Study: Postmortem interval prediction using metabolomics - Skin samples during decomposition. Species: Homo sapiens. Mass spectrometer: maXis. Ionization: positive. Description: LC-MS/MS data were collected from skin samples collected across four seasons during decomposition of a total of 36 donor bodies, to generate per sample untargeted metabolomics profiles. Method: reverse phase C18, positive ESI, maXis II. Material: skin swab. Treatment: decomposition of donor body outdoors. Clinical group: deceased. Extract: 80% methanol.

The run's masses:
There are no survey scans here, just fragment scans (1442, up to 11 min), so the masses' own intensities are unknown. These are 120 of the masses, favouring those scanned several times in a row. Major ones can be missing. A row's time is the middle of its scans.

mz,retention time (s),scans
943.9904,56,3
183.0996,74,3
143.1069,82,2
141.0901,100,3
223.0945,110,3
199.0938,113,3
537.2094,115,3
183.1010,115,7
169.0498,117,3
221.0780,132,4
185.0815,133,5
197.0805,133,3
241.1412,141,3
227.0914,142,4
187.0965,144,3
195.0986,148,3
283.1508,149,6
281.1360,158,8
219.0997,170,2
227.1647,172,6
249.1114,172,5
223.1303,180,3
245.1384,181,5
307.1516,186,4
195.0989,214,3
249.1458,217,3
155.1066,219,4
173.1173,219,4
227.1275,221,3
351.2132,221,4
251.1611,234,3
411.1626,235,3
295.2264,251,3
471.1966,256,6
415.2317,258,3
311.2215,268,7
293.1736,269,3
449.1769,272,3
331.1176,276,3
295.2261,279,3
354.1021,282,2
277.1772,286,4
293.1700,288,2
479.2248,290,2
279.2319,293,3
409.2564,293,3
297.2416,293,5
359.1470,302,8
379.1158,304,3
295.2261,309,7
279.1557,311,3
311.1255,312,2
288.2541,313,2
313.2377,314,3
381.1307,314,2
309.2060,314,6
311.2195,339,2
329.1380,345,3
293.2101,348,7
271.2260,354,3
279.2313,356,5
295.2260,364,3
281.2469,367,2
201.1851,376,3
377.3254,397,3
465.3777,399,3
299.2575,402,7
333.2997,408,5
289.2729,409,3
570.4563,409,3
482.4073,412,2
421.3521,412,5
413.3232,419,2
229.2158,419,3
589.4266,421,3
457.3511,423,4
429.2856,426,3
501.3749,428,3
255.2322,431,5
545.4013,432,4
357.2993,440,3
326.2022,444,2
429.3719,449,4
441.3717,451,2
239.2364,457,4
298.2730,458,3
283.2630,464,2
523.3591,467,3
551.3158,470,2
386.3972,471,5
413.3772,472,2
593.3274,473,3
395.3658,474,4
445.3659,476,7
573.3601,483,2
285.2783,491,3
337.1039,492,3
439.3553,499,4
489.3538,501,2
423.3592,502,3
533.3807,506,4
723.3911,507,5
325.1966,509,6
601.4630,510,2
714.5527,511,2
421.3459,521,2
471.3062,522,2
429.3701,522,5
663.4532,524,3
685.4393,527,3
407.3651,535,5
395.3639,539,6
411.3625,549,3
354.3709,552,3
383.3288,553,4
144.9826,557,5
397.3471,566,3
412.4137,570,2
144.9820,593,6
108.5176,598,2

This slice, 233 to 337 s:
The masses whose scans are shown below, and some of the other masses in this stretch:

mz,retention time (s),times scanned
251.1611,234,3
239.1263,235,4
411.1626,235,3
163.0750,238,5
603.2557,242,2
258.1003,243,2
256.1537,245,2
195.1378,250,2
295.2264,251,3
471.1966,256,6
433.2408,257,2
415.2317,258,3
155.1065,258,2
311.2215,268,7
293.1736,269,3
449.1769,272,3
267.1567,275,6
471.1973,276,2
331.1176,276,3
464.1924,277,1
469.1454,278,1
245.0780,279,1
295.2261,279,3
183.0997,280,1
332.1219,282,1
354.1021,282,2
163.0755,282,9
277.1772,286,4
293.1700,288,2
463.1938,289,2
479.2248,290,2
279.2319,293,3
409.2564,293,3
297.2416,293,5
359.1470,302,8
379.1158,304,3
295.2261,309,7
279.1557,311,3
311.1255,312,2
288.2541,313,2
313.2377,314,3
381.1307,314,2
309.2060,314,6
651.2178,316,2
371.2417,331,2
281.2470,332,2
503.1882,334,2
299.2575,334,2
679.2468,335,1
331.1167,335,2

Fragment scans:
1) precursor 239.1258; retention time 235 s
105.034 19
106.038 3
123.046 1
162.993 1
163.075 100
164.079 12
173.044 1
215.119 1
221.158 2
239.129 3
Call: Likely formula C13H18O4 ([M+H]+, ion C13H19O4+). Likely class: Benzene and substituted derivatives.

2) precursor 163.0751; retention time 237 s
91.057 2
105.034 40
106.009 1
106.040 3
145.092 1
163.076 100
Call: Ion formula C10H11O2+; adduct and structure open. Possibly formed in the source.

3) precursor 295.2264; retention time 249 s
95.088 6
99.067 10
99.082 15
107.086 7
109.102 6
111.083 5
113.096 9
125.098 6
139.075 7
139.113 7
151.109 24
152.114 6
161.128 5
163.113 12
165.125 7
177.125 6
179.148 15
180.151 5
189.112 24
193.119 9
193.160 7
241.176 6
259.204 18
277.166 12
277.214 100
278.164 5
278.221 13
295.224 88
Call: Ion formula C18H31O3+; adduct and structure open.

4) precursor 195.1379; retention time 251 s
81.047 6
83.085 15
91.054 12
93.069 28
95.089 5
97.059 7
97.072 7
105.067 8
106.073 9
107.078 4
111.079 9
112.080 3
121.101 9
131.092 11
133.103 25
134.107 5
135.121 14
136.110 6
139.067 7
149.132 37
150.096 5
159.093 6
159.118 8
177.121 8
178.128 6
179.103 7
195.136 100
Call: Ion formula C12H19O2+; adduct and structure open.
Structure candidates for C12H18O2 [M+H]+, most likely first:
  Cnidilide, CCCCC1OC(=O)C2C=CCCC12 (0.10)
  10,10-dimethyl-2-oxatricyclo[6.3.0.01,5]undecan-3-one, CC1(C)CC2CCC3CC(=O)OC32C1 (0.06)
  C=C(C)C1CC=C(C)C(OC(C)=O)C1 (0.05)
  8-[(Z)-pent-2-enyl]-2-oxabicyclo[3.2.1]octan-3-one, CCC=CCC1C2CCC1OC(=O)C2 (0.03)
  something else (0.76)

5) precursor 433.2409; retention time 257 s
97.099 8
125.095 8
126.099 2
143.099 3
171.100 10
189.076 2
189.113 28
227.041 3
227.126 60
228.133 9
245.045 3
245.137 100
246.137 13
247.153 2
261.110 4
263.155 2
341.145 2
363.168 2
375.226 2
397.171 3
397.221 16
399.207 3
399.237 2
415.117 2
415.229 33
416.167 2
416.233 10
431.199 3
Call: Ion formula probably C21H37O9+.

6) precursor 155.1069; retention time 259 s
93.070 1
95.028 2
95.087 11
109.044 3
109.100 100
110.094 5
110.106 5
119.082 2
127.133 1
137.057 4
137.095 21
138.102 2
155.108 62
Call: Likely formula C9H14O2 ([M+H]+, ion C9H15O2+).
Structure candidates for C9H14O2 [M+H]+, most likely first:
  2-nonen-4-olide, CCCCCC1C=CC(=O)O1 (0.43)
  2-butan-2-yl-2,3-dihydropyran-6-one, CCC(C)C1CC=CC(=O)O1 (0.05)
  2-butyl-3-methyl-2H-furan-5-one, CCCCC1OC(=O)C=C1C (0.03)
  something else (0.49)

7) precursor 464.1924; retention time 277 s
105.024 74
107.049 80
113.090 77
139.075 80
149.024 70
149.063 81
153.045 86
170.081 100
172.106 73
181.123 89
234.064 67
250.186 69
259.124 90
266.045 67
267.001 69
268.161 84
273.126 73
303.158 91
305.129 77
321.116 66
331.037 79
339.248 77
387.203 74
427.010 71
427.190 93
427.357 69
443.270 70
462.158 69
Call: Ion formula probably C23H30NO9+. A better scan would help confirm this.

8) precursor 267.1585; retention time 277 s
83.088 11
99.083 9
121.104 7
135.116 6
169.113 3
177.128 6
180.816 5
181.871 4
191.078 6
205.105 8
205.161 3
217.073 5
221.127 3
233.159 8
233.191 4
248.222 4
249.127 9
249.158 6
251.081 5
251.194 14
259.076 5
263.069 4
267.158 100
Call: Losses from the precursor: C5H8O4 to 135.116. Ion formula probably C15H23O4+. A better scan would help confirm this.

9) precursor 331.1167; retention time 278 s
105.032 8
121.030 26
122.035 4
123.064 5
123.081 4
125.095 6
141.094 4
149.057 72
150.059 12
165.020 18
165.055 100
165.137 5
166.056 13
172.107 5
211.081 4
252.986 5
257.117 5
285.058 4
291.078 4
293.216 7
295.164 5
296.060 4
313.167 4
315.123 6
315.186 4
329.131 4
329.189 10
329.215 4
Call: Likely formula C18H18O6 ([M+H]+, ion C18H19O6+). A better scan would help confirm this.

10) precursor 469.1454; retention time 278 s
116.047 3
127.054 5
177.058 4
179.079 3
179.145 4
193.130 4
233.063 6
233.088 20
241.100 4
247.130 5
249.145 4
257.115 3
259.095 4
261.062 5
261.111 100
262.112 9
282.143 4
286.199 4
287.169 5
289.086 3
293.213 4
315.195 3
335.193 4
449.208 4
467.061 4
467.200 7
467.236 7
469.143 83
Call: Ion formula probably C23H26NaO9+. Another ion of the same compound would help confirm this.

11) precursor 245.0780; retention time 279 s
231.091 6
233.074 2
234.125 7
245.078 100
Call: Ion formula C12H14NaO4+; adduct and structure open. Another ion of the same compound would help confirm this.

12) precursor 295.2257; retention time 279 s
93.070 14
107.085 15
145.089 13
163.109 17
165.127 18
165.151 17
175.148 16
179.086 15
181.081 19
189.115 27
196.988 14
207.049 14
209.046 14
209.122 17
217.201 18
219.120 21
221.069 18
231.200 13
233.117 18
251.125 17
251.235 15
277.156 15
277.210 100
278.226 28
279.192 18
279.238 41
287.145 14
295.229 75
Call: Losses from the precursor: CO2 to 251.235. Ion formula C18H31O3+; adduct and structure open. A better scan would help confirm this. Some main peaks are unassigned, so the spectrum may be mixed.

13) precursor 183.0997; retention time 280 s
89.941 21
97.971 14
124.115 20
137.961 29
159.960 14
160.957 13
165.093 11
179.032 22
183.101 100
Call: Ion formula probably C10H15O3+. A better scan would help confirm this. Some main peaks are unassigned, so the spectrum may be mixed.

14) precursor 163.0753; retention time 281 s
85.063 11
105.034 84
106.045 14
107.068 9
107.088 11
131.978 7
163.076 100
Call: Ion formula C10H11O2+; adduct and structure open. Possibly formed in the source.

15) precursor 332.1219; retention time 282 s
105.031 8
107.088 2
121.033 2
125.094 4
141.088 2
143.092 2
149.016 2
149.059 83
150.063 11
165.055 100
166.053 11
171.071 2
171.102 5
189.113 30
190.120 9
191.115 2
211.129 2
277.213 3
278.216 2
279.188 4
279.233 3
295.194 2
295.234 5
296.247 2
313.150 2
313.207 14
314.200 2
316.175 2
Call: Ion formula probably C18H19O6+. The selected precursor is its M+1 isotope peak.

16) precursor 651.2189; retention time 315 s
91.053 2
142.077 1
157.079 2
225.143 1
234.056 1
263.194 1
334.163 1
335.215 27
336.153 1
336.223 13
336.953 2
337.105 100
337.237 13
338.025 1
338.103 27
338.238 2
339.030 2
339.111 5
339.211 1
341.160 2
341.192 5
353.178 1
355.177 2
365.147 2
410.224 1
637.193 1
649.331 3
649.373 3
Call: Ion formula C36H36NaO10+; adduct and structure open.

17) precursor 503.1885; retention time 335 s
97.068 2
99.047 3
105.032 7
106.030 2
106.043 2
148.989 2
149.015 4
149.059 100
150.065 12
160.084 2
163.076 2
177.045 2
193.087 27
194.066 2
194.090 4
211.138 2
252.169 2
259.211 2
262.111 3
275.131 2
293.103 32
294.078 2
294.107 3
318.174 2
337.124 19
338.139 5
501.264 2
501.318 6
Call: Likely formula C26H30O10 ([M+H]+, ion C26H31O10+).
Structure candidates for C26H30O10 [M+H]+, most likely first:
  O=C(CCC(=O)OCCOCCOC(=O)c1ccccc1)OCCOCCOC(=O)c1ccccc1 (in silico) (0.22)
  something else (0.78)

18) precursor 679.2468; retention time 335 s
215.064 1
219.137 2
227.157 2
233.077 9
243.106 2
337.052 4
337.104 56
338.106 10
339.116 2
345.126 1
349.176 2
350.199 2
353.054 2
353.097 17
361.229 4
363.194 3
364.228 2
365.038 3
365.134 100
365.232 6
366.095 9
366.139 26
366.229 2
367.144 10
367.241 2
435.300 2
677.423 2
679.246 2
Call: Likely formula C19H20O5 ([2M+Na]+, ion C38H40NaO10+). Another ion of the same compound would help confirm this.

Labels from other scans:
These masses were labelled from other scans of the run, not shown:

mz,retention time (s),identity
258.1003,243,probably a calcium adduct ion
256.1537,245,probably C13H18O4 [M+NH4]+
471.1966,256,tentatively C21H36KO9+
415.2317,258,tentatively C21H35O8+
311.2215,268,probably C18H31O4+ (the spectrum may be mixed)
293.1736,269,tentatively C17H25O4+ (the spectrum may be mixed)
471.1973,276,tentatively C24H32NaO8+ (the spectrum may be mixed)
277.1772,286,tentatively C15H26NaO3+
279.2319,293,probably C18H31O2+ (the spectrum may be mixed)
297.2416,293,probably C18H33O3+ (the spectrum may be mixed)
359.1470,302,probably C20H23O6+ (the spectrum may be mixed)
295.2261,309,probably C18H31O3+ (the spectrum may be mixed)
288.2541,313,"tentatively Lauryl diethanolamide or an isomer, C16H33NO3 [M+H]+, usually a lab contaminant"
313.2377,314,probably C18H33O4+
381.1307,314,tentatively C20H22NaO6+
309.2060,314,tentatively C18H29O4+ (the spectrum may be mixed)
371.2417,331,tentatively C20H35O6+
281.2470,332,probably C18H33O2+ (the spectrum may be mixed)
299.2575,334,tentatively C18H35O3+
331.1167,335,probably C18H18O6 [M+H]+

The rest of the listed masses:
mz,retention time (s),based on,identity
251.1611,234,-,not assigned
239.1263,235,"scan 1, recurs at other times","probably C13H18O4 [M+H]+ (perhaps background, or a peak's tail)"
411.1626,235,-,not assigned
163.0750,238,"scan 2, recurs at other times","C10H11O2+ (perhaps background, or a peak's tail)"
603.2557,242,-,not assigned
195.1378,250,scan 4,C12H19O2+
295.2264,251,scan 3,C18H31O3+
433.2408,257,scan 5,tentatively C21H37O9+
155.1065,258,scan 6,probably C9H14O2 [M+H]+
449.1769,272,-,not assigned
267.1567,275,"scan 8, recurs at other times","tentatively C15H23O4+ (perhaps background, or a peak's tail)"
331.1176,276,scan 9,probably C18H18O6 [M+H]+
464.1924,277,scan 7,tentatively C23H30NO9+
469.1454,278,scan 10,tentatively C23H26NaO9+
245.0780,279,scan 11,probably C12H14NaO4+
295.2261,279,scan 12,probably C18H31O3+ (the spectrum may be mixed)
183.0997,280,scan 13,tentatively C10H15O3+ (the spectrum may be mixed)
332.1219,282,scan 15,perhaps an isotope peak of C18H19O6+
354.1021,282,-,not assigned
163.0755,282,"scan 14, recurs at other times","C10H11O2+ (perhaps background, or a peak's tail)"
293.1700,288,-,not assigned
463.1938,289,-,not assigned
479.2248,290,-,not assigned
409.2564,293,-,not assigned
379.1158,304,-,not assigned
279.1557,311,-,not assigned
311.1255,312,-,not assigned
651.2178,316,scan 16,C36H36NaO10+
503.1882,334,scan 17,probably C26H30O10 [M+H]+
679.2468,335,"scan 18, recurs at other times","probably C19H20O5 [2M+Na]+ (perhaps background, or a peak's tail)"